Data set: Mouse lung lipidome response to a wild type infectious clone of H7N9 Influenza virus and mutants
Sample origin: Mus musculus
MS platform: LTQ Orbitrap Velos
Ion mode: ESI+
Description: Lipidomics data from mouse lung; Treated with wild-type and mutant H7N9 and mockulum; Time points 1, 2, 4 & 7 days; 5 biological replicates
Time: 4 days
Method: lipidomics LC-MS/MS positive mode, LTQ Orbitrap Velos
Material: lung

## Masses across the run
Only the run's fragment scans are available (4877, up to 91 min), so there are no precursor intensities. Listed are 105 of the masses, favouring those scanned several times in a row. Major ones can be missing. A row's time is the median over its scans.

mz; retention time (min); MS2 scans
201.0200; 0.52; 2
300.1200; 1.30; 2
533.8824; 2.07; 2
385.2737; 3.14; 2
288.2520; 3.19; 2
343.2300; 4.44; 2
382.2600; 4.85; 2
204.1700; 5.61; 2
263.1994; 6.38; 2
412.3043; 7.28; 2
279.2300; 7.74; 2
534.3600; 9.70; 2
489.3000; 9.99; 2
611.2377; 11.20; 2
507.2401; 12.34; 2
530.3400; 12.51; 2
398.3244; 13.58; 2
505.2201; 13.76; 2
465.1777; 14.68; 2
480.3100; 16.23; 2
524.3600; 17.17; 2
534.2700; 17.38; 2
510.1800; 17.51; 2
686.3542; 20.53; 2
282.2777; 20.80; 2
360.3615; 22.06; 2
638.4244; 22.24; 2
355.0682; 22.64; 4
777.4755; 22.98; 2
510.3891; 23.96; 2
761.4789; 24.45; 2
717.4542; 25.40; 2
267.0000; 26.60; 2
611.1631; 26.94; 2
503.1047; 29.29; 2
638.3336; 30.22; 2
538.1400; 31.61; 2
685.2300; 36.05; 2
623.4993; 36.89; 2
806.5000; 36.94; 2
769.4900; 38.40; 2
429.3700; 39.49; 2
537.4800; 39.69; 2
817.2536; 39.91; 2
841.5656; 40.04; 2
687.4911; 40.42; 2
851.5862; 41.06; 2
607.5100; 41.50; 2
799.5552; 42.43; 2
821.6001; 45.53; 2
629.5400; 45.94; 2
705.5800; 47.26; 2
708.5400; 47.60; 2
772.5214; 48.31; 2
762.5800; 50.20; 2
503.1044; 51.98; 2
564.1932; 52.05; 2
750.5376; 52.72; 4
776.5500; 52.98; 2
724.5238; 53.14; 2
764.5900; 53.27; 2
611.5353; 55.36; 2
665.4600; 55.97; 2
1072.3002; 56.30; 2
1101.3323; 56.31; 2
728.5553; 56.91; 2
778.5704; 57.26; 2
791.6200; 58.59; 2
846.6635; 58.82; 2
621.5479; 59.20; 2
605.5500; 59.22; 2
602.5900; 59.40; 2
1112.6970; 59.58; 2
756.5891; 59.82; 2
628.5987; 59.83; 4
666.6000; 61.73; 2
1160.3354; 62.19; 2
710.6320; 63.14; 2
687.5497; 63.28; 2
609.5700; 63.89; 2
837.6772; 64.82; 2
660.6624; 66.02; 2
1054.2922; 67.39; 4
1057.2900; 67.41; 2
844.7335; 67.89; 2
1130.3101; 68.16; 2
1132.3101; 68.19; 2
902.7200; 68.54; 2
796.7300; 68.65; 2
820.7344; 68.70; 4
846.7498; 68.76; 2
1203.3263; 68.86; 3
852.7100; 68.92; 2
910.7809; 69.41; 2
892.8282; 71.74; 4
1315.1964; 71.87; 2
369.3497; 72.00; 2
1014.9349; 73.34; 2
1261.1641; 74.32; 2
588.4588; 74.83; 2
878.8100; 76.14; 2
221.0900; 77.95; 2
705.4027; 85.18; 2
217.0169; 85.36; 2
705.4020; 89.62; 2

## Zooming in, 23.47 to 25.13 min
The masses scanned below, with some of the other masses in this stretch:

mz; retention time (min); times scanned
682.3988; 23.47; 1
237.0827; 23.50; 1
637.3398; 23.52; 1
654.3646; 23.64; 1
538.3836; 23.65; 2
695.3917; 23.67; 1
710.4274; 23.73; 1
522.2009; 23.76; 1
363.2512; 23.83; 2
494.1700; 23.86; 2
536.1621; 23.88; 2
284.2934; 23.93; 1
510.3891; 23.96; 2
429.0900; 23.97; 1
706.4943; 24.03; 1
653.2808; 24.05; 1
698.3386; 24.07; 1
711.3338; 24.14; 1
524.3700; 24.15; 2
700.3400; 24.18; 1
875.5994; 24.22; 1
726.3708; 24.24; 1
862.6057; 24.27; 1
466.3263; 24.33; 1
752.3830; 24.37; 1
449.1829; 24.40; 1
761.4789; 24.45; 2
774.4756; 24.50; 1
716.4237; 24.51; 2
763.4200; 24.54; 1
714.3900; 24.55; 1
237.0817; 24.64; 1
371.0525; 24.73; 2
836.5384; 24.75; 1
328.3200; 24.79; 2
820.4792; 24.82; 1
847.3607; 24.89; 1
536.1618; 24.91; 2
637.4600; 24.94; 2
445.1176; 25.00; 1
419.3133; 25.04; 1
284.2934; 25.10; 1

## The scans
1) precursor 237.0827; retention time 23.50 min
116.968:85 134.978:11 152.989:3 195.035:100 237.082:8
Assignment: Reads as inorganic or metal-containing ion. (p = 0.93)

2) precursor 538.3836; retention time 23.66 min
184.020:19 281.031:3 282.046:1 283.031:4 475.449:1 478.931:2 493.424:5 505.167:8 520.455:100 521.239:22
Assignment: Composition C27H57NO7P+; not identified further. This scan alone may not settle the call. Much of the strong signal is not assigned to this ion.

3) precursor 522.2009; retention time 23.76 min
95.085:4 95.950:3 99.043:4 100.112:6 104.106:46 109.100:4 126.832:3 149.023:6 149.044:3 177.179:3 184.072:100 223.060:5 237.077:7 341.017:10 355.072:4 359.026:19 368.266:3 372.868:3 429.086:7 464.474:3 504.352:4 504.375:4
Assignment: Low-mass fragments fit 104.106 C5H14NO+, 100.112 C6H14N+.

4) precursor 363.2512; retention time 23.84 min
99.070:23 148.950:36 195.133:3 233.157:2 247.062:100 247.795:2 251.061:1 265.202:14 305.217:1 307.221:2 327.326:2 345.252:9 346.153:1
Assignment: Composition C22H35O4+; not identified further. This scan alone may not settle the call. Much of the strong signal is not assigned to this ion.

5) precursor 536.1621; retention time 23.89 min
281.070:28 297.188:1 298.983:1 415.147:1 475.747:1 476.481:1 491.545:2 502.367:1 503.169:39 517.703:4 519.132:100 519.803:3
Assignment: Reads as siloxane background ion. This scan alone may not settle the call. (p = 0.93)

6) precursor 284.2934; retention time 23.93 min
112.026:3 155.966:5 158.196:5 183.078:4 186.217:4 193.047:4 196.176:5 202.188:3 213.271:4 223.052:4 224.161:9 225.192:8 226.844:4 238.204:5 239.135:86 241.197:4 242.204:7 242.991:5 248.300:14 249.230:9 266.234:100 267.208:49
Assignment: Tentative composition C18H38NO+. Much of the strong signal is not assigned to this ion.

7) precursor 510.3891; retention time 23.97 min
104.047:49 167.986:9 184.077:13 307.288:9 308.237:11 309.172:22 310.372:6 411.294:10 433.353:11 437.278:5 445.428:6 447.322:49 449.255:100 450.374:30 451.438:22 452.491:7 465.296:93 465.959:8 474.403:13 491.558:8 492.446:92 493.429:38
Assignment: Tentative composition C26H57NO6P+. Much of the strong signal is not assigned to this ion.

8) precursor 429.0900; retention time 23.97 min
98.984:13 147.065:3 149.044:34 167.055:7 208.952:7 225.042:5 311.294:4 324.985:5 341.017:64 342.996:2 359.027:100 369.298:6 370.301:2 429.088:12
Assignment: Reads as siloxane background ion. (p = 0.95)

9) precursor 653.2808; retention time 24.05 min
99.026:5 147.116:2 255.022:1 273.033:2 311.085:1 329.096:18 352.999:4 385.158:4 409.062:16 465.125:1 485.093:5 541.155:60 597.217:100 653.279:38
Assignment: Candidate ion formulas, none certain: C29H49O14S+ 0.23.

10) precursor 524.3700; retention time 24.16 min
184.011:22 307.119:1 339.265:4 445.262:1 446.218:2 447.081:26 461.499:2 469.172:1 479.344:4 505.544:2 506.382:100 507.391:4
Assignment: Composition C26H55NO7P+; not identified further. This scan alone may not settle the call. Much of the strong signal is not assigned to this ion.

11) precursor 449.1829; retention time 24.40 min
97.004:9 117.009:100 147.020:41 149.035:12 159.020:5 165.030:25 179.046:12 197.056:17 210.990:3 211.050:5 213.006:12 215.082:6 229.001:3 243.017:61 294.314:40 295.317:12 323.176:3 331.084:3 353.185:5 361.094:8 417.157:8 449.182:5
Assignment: Tentative composition C20H35O7P2+. (p = 0.58).
Peak assignments:
- 97.004 CH6O3P+
- 147.020 C5H8O3P+
- 149.035 C5H10O3P+
- 159.020 C6H8O3P+
- 165.030 C5H10O4P+
- 179.046 C6H12O4P+
- 213.006 C5H11O5P2+
- 215.082 C10H16O3P+
- 243.017 C6H13O6P2+
- 353.185 C19H30O4P+
- 361.094 C15H23O6P2+
- 417.157 C19H31O6P2+
- 449.182 C20H35O7P2+ (precursor)

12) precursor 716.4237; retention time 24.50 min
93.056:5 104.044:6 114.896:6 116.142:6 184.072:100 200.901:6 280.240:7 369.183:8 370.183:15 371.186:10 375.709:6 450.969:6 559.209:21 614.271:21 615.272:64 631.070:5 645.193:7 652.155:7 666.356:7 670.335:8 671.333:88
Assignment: Fragments are those of a phosphatidylcholine. Mass fits PC 32:9, C40H62NO8P, as [M+H]+. Only the total of carbons and double bonds is known.
Peak assignments:
- 184.072 C5H15NO4P+
- 369.183 C26H25O2+

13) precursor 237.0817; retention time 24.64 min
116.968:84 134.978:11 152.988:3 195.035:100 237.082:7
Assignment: Reads as inorganic or metal-containing ion. (p = 0.93)

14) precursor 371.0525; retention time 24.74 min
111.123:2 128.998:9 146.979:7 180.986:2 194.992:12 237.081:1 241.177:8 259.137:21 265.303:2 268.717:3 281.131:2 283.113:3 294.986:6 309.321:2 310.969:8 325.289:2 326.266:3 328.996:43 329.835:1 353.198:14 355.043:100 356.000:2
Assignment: Reads as metal adduct ion. This scan alone may not settle the call. (p = 0.76)

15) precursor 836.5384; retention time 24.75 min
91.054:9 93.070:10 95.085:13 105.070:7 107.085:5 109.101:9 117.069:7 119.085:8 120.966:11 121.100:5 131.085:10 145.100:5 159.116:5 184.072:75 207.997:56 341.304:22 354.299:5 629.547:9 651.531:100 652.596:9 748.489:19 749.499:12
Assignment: phosphatidylserine; PS 40:6; C46H78NO10P; [M+H]+. Sum composition; the individual chains are not resolved.
Peak assignments:
- 91.054 C7H7+
- 93.070 C7H9+
- 95.085 C7H11+
- 105.070 C8H9+
- 107.085 C8H11+
- 109.101 C8H13+
- 117.069 C9H9+
- 119.085 C9H11+
- 121.100 C9H13+
- 131.085 C10H11+
- 145.100 C11H13+
- 159.116 C12H15+
- 341.304 C21H41O3+
- 354.299 C21H40NO3+
- 629.547 C41H73O4+
- 748.489 C42H71NO8P+

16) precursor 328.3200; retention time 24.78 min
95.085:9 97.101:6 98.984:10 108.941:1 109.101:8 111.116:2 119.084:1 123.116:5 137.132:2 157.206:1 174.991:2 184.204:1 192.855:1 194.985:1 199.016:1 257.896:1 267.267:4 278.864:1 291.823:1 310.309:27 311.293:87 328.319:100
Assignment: [M+H]+ of C20H41NO2: NAE 18:0, CCCCCCCCCCCCCCCCCC(=O)NCCO, or an isomer much like it. (p = 0.97). Likely class: Organonitrogen compounds.
Peak assignments:
- 95.085 C7H11+
- 97.101 C7H13+
- 109.101 C8H13+
- 123.116 C9H15+
- 267.267 C18H35O+
- 310.309 C20H40NO+
- 311.293 C20H39O2+
- 328.319 C20H42NO2+ (precursor)
Structure candidates for C20H41NO2 [M+H]+, most likely first:
- NAE 18:0, CCCCCCCCCCCCCCCCCC(=O)NCCO, p=37%
- something else, p=63%

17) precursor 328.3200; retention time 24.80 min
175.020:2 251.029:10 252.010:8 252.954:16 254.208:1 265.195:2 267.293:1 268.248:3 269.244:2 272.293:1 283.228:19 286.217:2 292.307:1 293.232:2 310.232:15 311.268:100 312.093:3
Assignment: Composition C20H42NO2+; not identified further. This scan alone may not settle the call. Much of the strong signal is not assigned to this ion.

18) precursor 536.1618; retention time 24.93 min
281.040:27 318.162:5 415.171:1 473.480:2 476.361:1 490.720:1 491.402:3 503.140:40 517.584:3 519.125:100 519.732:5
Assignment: Reads as siloxane background ion. This scan alone may not settle the call. (p = 0.93)

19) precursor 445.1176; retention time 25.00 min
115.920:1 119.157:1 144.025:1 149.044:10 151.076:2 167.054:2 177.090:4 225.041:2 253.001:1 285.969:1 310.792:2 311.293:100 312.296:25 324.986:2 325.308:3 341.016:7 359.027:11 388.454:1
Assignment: Reads as siloxane background ion. (p = 0.95)

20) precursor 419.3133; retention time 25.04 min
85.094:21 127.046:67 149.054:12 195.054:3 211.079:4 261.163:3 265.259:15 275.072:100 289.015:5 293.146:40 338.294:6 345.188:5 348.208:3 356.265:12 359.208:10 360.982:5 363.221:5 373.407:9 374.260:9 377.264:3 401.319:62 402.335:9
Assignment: Tentative composition C26H43O4+. This scan alone may not settle the call. Much of the strong signal is not assigned to this ion.

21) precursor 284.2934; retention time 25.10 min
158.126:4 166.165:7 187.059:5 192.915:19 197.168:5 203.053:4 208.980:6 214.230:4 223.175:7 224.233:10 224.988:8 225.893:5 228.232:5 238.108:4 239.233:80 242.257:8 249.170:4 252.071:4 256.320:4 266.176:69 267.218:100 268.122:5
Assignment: Tentative composition C18H38NO+. Much of the strong signal is not assigned to this ion.

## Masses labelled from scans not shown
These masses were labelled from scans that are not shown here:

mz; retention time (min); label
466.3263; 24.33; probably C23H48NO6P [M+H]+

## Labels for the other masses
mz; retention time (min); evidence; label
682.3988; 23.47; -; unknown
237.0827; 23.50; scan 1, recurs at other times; probably an inorganic or metal-containing ion (perhaps background, or a peak's tail)
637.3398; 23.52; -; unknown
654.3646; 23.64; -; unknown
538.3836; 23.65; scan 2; probably C27H57NO7P+ (the spectrum may be mixed)
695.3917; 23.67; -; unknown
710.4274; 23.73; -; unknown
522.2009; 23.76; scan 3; unknown
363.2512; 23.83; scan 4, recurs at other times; probably C22H35O4+ (the spectrum may be mixed) (perhaps background, or a peak's tail)
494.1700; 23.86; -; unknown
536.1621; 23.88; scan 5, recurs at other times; probably a siloxane background ion (perhaps background, or a peak's tail)
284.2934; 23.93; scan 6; tentatively C18H38NO+ (the spectrum may be mixed)
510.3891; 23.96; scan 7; tentatively C26H57NO6P+ (the spectrum may be mixed)
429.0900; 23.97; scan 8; probably a siloxane background ion
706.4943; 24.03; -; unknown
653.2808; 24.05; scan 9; unknown
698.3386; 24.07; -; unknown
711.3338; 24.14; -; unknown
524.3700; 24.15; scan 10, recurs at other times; probably C26H55NO7P+ (the spectrum may be mixed) (perhaps background, or a peak's tail)
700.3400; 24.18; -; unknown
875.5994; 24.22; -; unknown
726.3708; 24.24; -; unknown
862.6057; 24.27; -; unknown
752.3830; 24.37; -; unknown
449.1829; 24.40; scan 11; tentatively C20H35O7P2+
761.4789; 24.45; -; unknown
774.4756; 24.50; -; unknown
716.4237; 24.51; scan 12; PC 32:9, C40H62NO8P [M+H]+
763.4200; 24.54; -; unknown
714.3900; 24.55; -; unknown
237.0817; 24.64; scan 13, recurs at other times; probably an inorganic or metal-containing ion (perhaps background, or a peak's tail)
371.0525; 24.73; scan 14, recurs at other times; probably a metal adduct ion (perhaps background, or a peak's tail)
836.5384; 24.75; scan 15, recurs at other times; PS 40:6, C46H78NO10P [M+H]+ (perhaps background, or a peak's tail)
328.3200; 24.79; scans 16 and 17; NAE 18:0 or an isomer, C20H41NO2 [M+H]+
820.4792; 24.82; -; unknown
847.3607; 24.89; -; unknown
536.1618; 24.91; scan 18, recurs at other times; probably a siloxane background ion (perhaps background, or a peak's tail)
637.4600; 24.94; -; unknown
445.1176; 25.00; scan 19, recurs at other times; probably a siloxane background ion (perhaps background, or a peak's tail)
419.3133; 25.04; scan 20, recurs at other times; tentatively C26H43O4+ (the spectrum may be mixed) (perhaps background, or a peak's tail)
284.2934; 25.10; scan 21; tentatively C18H38NO+ (the spectrum may be mixed)